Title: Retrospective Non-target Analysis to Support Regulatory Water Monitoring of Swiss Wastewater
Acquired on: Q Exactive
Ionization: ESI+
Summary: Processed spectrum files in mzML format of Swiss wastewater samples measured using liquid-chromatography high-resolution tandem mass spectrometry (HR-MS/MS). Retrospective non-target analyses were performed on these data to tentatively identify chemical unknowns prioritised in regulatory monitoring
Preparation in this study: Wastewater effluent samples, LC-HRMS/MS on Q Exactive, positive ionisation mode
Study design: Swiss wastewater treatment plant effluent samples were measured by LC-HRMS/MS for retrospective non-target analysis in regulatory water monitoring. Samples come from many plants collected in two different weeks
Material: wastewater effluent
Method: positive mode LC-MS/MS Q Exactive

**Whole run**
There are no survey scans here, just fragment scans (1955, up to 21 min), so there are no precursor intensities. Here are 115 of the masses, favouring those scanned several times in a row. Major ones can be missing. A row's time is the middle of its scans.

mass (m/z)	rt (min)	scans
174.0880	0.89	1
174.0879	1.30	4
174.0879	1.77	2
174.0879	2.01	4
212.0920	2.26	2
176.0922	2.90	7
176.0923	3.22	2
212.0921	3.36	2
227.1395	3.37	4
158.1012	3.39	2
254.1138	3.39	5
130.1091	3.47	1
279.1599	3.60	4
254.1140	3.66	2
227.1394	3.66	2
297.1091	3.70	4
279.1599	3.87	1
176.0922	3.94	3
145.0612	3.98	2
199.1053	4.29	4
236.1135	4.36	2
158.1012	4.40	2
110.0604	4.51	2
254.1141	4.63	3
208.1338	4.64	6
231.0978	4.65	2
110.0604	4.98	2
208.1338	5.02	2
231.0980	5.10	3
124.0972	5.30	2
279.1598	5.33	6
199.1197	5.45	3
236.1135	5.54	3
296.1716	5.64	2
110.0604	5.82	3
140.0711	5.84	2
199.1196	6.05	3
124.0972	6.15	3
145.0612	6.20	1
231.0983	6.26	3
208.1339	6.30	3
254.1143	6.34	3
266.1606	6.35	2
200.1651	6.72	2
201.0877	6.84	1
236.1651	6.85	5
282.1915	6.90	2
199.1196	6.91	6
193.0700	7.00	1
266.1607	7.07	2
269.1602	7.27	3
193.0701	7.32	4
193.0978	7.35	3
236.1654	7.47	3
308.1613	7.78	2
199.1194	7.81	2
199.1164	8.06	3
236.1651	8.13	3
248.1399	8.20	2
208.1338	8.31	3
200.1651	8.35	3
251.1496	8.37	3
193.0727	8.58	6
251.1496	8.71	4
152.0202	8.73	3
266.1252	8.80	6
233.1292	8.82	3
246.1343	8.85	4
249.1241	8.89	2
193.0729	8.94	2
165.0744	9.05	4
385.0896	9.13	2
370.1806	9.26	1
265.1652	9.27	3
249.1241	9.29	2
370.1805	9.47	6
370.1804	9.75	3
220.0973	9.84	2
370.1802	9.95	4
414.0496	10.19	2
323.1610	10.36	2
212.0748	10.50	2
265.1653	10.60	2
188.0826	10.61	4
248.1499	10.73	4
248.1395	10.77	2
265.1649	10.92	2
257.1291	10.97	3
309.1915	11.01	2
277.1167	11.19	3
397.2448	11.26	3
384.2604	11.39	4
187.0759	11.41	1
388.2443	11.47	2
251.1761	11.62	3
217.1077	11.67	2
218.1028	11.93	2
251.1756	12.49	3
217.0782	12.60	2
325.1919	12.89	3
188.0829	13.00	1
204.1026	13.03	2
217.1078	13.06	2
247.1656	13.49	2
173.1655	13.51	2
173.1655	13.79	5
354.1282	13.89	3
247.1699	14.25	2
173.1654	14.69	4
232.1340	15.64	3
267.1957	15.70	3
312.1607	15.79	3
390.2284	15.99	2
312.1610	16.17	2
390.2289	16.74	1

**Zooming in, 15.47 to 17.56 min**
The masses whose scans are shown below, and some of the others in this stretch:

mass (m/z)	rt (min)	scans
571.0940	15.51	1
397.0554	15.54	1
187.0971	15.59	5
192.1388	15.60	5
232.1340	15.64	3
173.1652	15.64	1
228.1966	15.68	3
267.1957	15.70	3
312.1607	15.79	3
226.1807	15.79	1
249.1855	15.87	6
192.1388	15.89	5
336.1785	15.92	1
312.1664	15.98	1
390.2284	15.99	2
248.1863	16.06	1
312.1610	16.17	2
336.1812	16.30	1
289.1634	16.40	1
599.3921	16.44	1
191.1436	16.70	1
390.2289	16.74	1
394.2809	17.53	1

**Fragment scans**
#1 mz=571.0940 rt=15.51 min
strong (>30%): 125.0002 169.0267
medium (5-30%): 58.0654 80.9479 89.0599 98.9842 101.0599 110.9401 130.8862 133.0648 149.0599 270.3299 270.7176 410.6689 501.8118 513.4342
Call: Low-mass fragments fit 133.0648 C9H9O+, 101.0599 C5H9O2+, 89.0599 C4H9O2+, 58.0654 C3H8N+. No formula scored well. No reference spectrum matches.

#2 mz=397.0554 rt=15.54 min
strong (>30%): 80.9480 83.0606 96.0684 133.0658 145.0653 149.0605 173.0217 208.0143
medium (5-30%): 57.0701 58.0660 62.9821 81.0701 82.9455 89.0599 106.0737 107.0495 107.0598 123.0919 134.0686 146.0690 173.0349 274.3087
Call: Likely Fluopyram, O=C(NCCc1ncc(C(F)(F)F)cc1Cl)c1ccccc1C(F)(F)F (C16H11ClF6N2O, [M+H]+). Confidence 0.70. Likely class: Benzene and substituted derivatives.
Peak formulas, by exact mass:
- 57.0701 C4H9+
- 58.0660 C3H8N+
- 81.0701 C6H9+
- 83.0606 C4H7N2+
- 107.0495 C7H7O+
- 107.0598 C6H7N2+
- 123.0919 C7H11N2+
- 133.0658 C9H9O+
- 145.0653 C10H9O+
- 173.0217 C8H4F3O+ (piece *C(=O)c1ccccc1C(F)(F)F)
- 173.0349 C6H9ClF3+
- 208.0143 C8H6ClF3N+ (piece *CCc1ncc(C(F)(F)F)cc1Cl)
Ranked candidates for C16H11ClF6N2O [M+H]+:
- Fluopyram, O=C(NCCc1ncc(C(F)(F)F)cc1Cl)c1ccccc1C(F)(F)F, p=70%
- something else, p=30%

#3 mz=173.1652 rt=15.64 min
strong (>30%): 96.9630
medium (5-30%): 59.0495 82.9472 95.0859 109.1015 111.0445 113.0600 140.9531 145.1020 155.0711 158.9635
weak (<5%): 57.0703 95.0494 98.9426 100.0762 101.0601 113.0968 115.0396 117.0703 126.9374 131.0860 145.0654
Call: Likely formula C9H20N2O ([M+H]+, ion C9H21N2O+).

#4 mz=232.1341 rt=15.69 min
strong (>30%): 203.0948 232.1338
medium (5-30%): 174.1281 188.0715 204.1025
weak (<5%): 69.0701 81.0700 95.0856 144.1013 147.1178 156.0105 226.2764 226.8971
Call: Likely formula C14H17NO2 ([M+H]+, ion C14H18NO2+). Confidence 0.97.
Peak formulas, by exact mass:
- 81.0700 C6H9+ (loss of C8H9NO2)
- 95.0856 C7H11+ (loss of C7H7NO2)
- 147.1178 C11H15+ (loss of C3H3NO2)
- 174.1281 C12H16N+ (loss of C2H2O2)
- 188.0715 C11H10NO2+ (loss of C3H8)
- 203.0948 C12H13NO2+•
- 204.1025 C12H14NO2+ (loss of C2H4)
- 232.1338 precursor
Ranked candidates:
- 7-Diethylamino-4-methylcoumarin, CCN(CC)c1ccc2c(C)cc(=O)oc2c1 as [M+H]+, p=30%
- CCCN1CCOC2c3cc(O)ccc3OCC21 as [M+H-H2O]+, p=5%
- something else, p=65%

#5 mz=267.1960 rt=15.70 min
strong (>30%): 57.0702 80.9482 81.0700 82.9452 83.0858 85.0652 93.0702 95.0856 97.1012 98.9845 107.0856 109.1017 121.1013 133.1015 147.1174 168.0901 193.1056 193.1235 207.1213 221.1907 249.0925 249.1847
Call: Likely formula C16H26O3 ([M+H]+, ion C16H27O3+). Confidence 0.91.
Peak formulas, by exact mass:
- 57.0702 C4H9+
- 81.0700 C6H9+ (loss of C10H18O3)
- 83.0858 C6H11+ (loss of C10H16O3)
- 85.0652 C5H9O+ (loss of C11H18O2)
- 93.0702 C7H9+ (loss of C9H18O3)
- 95.0856 C7H11+ (loss of C9H16O3)
- 97.1012 C7H13+ (loss of C9H14O3)
- 107.0856 C8H11+ (loss of C8H16O3)
- 109.1017 C8H13+ (loss of C8H14O3)
- 121.1013 C9H13+ (loss of C7H14O3)
- 133.1015 C10H13+ (loss of C6H14O3)
- 147.1174 C11H15+ (loss of C5H12O3)
- 193.1235 C12H17O2+ (loss of C4H10O)
- 221.1907 C15H25O+ (loss of CH2O2)
- 249.1847 C16H25O2+ (loss of H2O)

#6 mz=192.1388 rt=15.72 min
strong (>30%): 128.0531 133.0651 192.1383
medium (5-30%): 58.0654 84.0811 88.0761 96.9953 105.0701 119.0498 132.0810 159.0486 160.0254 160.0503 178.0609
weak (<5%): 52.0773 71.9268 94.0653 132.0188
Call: Ion formula C12H18NO+; adduct and structure open. Confidence 0.97.
Peak formulas, by exact mass:
- 58.0654 C3H8N+ (loss of C9H10O)
- 84.0811 C5H10N+ (loss of C7H8O)
- 88.0761 C4H10NO+ (loss of C8H8)
- 94.0653 C6H8N+ (loss of C6H10O)
- 105.0701 C8H9+ (loss of C4H9NO)
- 119.0498 C8H7O+ (loss of C4H11N)
- 132.0810 C9H10N+ (loss of C3H8O)
- 133.0651 C9H9O+ (loss of C3H9N)
- 192.1383 precursor

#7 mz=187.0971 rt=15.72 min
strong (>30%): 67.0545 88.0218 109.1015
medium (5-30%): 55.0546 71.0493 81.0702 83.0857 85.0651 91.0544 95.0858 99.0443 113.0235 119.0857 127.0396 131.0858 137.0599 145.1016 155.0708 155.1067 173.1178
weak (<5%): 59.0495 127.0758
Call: Likely formula C9H14O4 ([M+H]+, ion C9H15O4+). Confidence 0.88.
Peak formulas, by exact mass:
- 55.0546 C4H7+ (loss of C5H8O4)
- 59.0495 C3H7O+ (loss of C6H8O3)
- 67.0545 C5H7+ (loss of C4H8O4)
- 71.0493 C4H7O+ (loss of C5H8O3)
- 81.0702 C6H9+ (loss of C3H6O4)
- 83.0857 C6H11+ (loss of C3H4O4)
- 85.0651 C5H9O+ (loss of C4H6O3)
- 91.0544 C7H7+
- 95.0858 C7H11+ (loss of C2H4O4)
- 99.0443 C5H7O2+ (loss of C4H8O2)
- 109.1015 C8H13+ (loss of CH2O4)
- 113.0235 C5H5O3+ (loss of C4H10O)
- 127.0396 C6H7O3+ (loss of C3H8O)
- 127.0758 C7H11O2+ (loss of C2H4O2)
- 137.0599 C8H9O2+
- 155.0708 C8H11O3+ (loss of CH4O)

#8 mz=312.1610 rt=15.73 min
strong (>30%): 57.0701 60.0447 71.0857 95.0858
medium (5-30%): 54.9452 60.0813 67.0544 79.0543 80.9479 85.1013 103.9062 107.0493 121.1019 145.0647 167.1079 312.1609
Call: Ion formula C19H22NO3+; adduct and structure open. Confidence 0.96.
Peak formulas, by exact mass:
- 57.0701 C4H9+
- 60.0447 C2H6NO+
- 60.0813 C3H10N+
- 67.0544 C5H7+
- 71.0857 C5H11+
- 79.0543 C6H7+
- 85.1013 C6H13+
- 95.0858 C7H11+
- 107.0493 C7H7O+
- 121.1019 C9H13+ (loss of C10H9NO3)
- 145.0647 C10H9O+ (loss of C9H13NO2)
- 167.1079 C10H15O2+ (loss of C9H7NO)
- 312.1609 precursor

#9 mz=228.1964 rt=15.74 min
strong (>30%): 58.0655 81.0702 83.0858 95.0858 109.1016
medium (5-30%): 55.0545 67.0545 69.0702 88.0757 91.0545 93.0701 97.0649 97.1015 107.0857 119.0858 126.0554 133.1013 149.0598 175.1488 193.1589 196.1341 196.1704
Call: Ion formula C13H26NO2+; adduct and structure open. Confidence 1.00.
Peak formulas, by exact mass:
- 55.0545 C4H7+ (loss of C9H19NO2)
- 67.0545 C5H7+ (loss of C8H19NO2)
- 69.0702 C5H9+ (loss of C8H17NO2)
- 81.0702 C6H9+ (loss of C7H17NO2)
- 83.0858 C6H11+ (loss of C7H15NO2)
- 91.0545 C7H7+
- 93.0701 C7H9+
- 95.0858 C7H11+ (loss of C6H15NO2)
- 97.0649 C6H9O+ (loss of C7H17NO)
- 97.1015 C7H13+ (loss of C6H13NO2)
- 107.0857 C8H11+
- 109.1016 C8H13+ (loss of C5H13NO2)
- 119.0858 C9H11+
- 133.1013 C10H13+
- 175.1488 C13H19+ (loss of 2 H2O + NH3)
- 193.1589 C13H21O+ (loss of H2O + NH3)
- 196.1704 C12H22NO+ (loss of CH4O)

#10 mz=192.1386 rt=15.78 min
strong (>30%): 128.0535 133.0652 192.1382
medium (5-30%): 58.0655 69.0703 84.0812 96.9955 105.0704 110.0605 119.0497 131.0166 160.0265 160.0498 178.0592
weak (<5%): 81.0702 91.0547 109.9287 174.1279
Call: Ion formula C12H18NO+; adduct and structure open. Confidence 0.97.
Peak formulas, by exact mass:
- 58.0655 C3H8N+ (loss of C9H10O)
- 69.0703 C5H9+ (loss of C7H9NO)
- 81.0702 C6H9+ (loss of C6H9NO)
- 84.0812 C5H10N+ (loss of C7H8O)
- 91.0547 C7H7+ (loss of C5H11NO)
- 105.0704 C8H9+ (loss of C4H9NO)
- 110.0605 C6H8NO+ (loss of C6H10)
- 119.0497 C8H7O+ (loss of C4H11N)
- 133.0652 C9H9O+ (loss of C3H9N)
- 174.1279 C12H16N+ (loss of H2O)
- 192.1382 precursor

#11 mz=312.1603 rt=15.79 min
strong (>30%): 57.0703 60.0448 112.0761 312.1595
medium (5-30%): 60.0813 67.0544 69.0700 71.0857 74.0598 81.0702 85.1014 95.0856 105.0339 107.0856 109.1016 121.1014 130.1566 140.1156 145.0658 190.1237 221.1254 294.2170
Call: Ion formula C19H22NO3+; adduct and structure open. Confidence 0.99.
Peak formulas, by exact mass:
- 57.0703 C4H9+
- 60.0448 C2H6NO+
- 60.0813 C3H10N+
- 67.0544 C5H7+
- 69.0700 C5H9+
- 71.0857 C5H11+
- 74.0598 C3H8NO+
- 81.0702 C6H9+
- 85.1014 C6H13+
- 95.0856 C7H11+
- 105.0339 C7H5O+
- 107.0856 C8H11+
- 109.1016 C8H13+
- 112.0761 C6H10NO+
- 121.1014 C9H13+ (loss of C10H9NO3)
- 145.0658 C10H9O+ (loss of C9H13NO2)
- 190.1237 C12H16NO+ (loss of C7H6O2)
- 312.1595 precursor

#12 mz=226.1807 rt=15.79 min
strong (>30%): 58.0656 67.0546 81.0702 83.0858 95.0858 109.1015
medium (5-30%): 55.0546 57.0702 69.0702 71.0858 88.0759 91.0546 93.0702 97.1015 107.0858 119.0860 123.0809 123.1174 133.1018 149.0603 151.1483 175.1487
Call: Ion formula C13H24NO2+; adduct and structure open. Confidence 0.99.
Peak formulas, by exact mass:
- 55.0546 C4H7+ (loss of C9H17NO2)
- 57.0702 C4H9+ (loss of C9H15NO2)
- 58.0656 C3H8N+ (loss of C10H16O2)
- 67.0546 C5H7+ (loss of C8H17NO2)
- 69.0702 C5H9+ (loss of C8H15NO2)
- 71.0858 C5H11+ (loss of C8H13NO2)
- 81.0702 C6H9+ (loss of C7H15NO2)
- 83.0858 C6H11+ (loss of C7H13NO2)
- 88.0759 C4H10NO+ (loss of C9H14O)
- 91.0546 C7H7+
- 93.0702 C7H9+ (loss of C6H15NO2)
- 95.0858 C7H11+ (loss of C6H13NO2)
- 97.1015 C7H13+ (loss of C6H11NO2)
- 107.0858 C8H11+ (loss of C5H13NO2)
- 109.1015 C8H13+ (loss of C5H11NO2)
- 119.0860 C9H11+
- 123.0809 C8H11O+ (loss of C5H13NO)
- 123.1174 C9H15+ (loss of C4H9NO2)
- 133.1018 C10H13+
- 151.1483 C11H19+ (loss of C2H5NO2)

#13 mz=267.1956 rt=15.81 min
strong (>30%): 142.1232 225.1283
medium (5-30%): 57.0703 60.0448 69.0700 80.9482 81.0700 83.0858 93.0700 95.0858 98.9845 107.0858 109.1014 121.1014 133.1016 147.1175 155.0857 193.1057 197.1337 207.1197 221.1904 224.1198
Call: Ion formula C16H27O3+; adduct and structure open. This scan alone may not settle the call. Some main peaks are unassigned, so the spectrum may be mixed.

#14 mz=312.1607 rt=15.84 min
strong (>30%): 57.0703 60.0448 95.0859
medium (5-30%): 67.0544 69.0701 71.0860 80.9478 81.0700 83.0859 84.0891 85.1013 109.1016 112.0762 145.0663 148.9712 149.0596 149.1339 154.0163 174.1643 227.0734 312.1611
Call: Ion formula C19H22NO3+; adduct and structure open. Confidence 0.96.
Peak formulas, by exact mass:
- 57.0703 C4H9+
- 60.0448 C2H6NO+
- 67.0544 C5H7+
- 69.0701 C5H9+
- 71.0860 C5H11+
- 81.0700 C6H9+
- 83.0859 C6H11+
- 85.1013 C6H13+
- 95.0859 C7H11+
- 109.1016 C8H13+
- 112.0762 C6H10NO+
- 149.0596 C9H9O2+ (loss of C10H13NO)
- 149.1339 C11H17+ (loss of C8H5NO3)
- 312.1611 precursor

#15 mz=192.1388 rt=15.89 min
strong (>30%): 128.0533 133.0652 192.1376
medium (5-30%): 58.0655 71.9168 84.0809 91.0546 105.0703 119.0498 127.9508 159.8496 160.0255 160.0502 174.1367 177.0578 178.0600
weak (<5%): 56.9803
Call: Ion formula C12H18NO+; adduct and structure open. Confidence 0.97.
Peak formulas, by exact mass:
- 58.0655 C3H8N+ (loss of C9H10O)
- 84.0809 C5H10N+ (loss of C7H8O)
- 91.0546 C7H7+ (loss of C5H11NO)
- 105.0703 C8H9+ (loss of C4H9NO)
- 119.0498 C8H7O+ (loss of C4H11N)
- 133.0652 C9H9O+ (loss of C3H9N)
- 192.1376 precursor

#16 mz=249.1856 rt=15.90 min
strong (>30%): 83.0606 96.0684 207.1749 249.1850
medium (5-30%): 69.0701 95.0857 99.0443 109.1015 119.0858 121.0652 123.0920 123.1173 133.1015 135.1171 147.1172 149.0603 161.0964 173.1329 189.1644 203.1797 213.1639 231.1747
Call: Ion formula C16H25O2+; adduct and structure open. Confidence 1.00.
Peak formulas, by exact mass:
- 69.0701 C5H9+ (loss of C11H16O2)
- 95.0857 C7H11+ (loss of C9H14O2)
- 99.0443 C5H7O2+ (loss of C11H18)
- 109.1015 C8H13+ (loss of C8H12O2)
- 119.0858 C9H11+ (loss of C7H14O2)
- 121.0652 C8H9O+ (loss of C8H16O)
- 123.1173 C9H15+ (loss of C7H10O2)
- 133.1015 C10H13+ (loss of C6H12O2)
- 135.1171 C10H15+ (loss of C6H10O2)
- 147.1172 C11H15+ (loss of C5H10O2)
- 149.0603 C9H9O2+ (loss of C7H16)
- 161.0964 C11H13O+ (loss of C5H12O)
- 173.1329 C13H17+ (loss of C3H8O2)
- 189.1644 C14H21+ (loss of C2H4O2)
- 203.1797 C15H23+ (loss of CH2O2)
- 207.1749 C14H23O+ (loss of C2H2O)
- 213.1639 C16H21+ (loss of 2 H2O)
- 231.1747 C16H23O+ (loss of H2O)
- 249.1850 precursor

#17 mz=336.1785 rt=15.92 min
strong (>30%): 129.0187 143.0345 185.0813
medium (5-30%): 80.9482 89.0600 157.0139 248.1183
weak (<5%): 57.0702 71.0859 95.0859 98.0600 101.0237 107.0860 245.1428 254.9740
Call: Low-mass fragments fit 157.0139 C6H5O5+, 143.0345 C6H7O4+, 129.0187 C5H5O4+, 89.0600 C4H9O2+. No formula scored well. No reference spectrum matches.

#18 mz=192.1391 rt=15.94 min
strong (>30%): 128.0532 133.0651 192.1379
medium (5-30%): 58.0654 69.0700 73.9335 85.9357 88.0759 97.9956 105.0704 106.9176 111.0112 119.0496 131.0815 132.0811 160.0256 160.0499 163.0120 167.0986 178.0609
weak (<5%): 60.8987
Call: Ion formula C12H18NO+; adduct and structure open.

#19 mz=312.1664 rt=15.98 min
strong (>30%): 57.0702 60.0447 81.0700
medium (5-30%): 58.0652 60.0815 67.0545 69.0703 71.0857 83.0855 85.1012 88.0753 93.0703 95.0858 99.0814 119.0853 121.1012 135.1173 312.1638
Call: Best ion formula, uncertain: C12H26NO8+. This spectrum alone may not be enough to confirm it. Confidence 0.69.
Peak formulas, by exact mass:
- 57.0702 C4H9+
- 67.0545 C5H7+
- 69.0703 C5H9+
- 71.0857 C5H11+
- 81.0700 C6H9+
- 83.0855 C6H11+
- 85.1012 C6H13+
- 93.0703 C7H9+
- 95.0858 C7H11+
- 99.0814 C6H11O+
- 119.0853 C9H11+
- 121.1012 C9H13+
- 135.1173 C10H15+
- 312.1638 precursor

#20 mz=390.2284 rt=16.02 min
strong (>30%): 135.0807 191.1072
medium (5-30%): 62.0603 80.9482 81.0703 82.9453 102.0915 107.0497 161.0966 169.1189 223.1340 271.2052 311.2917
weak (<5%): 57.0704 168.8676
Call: Likely formula C22H28O5 ([M+NH4]+, ion C22H32NO5+). Confidence 0.97. Likely class: Benzene and substituted derivatives.
Peak formulas, by exact mass:
- 57.0704 C4H9+
- 81.0703 C6H9+
- 107.0497 C7H7O+
- 135.0807 C9H11O+
- 161.0966 C11H13O+
- 191.1072 C12H15O2+ (loss of C10H17NO3)
- 223.1340 C13H19O3+ (loss of C9H13NO2)
Ranked candidates for C22H28O5 [M+NH4]+:
- COCC(O)COc1ccc(C(C)(C)c2ccc(OCC3CO3)cc2)cc1, p=46%
- COC(CO)COc1ccc(C(C)(C)c2ccc(OCC3CO3)cc2)cc1, p=10%
- something else, p=44%

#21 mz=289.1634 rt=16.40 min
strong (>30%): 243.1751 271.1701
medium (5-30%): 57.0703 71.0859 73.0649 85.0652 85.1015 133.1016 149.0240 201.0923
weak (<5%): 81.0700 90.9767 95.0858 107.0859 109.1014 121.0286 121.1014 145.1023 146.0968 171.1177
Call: Low-mass fragments fit 133.1016 C10H13+, 85.1015 C6H13+, 85.0652 C5H9O+, 73.0649 C4H9O+, 71.0859 C5H11+, 57.0703 C4H9+. No formula scored well. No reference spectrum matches.

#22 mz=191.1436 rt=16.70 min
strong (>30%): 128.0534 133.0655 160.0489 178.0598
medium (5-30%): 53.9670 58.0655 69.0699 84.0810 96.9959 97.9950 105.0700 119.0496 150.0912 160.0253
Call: Low-mass fragments fit 105.0700 C8H9+, 69.0699 C5H9+. No formula scored well. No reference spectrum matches.

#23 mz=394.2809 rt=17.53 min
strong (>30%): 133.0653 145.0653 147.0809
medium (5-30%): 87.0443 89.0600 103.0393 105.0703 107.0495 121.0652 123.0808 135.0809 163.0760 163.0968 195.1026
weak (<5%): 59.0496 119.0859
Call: Formula candidates: C19H40NO7+ 0.86. The first would be C19H36O7 as [M+NH4]+. Assuming C19H40NO7+: fragment formulas: 195.1026 C11H15O3+, 163.0968 C7H15O4+, 163.0760 C10H11O2+, 147.0809 C10H11O+, 145.0653 C10H9O+, 135.0809 C9H11O+, 133.0653 C9H9O+, 123.0808 C8H11O+, 121.0652 C8H9O+, 119.0859 C9H11+, 107.0495 C7H7O+, 105.0703 C8H9+, 103.0393 C4H7O3+, 89.0600 C4H9O2+, 87.0443 C4H7O2+. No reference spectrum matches.

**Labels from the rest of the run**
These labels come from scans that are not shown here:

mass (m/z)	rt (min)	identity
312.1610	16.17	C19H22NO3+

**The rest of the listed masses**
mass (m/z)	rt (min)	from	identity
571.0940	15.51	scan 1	no label
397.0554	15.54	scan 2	likely Fluopyram, C16H11ClF6N2O [M+H]+
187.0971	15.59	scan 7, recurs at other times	probably C9H14O4 [M+H]+ (perhaps background, or a peak's tail)
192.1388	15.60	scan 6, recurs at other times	C12H18NO+ (perhaps background, or a peak's tail)
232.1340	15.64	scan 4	probably C14H17NO2 [M+H]+
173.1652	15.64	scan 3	probably C9H20N2O [M+H]+
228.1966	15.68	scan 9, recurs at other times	C13H26NO2+ (perhaps background, or a peak's tail)
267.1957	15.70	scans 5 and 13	probably C16H26O3 [M+H]+
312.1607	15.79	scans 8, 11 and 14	C19H22NO3+
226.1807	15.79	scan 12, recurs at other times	C13H24NO2+ (perhaps background, or a peak's tail)
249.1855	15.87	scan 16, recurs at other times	C16H25O2+ (perhaps background, or a peak's tail)
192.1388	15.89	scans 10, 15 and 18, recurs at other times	C12H18NO+ (perhaps background, or a peak's tail)
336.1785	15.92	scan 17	no label
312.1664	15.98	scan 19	tentatively C12H26NO8+
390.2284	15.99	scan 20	probably C22H28O5 [M+NH4]+
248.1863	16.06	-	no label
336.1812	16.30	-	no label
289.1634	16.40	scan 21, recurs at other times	no label (perhaps background, or a peak's tail)
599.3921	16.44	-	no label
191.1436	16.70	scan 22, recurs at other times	no label (perhaps background, or a peak's tail)
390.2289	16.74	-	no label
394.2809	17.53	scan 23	no label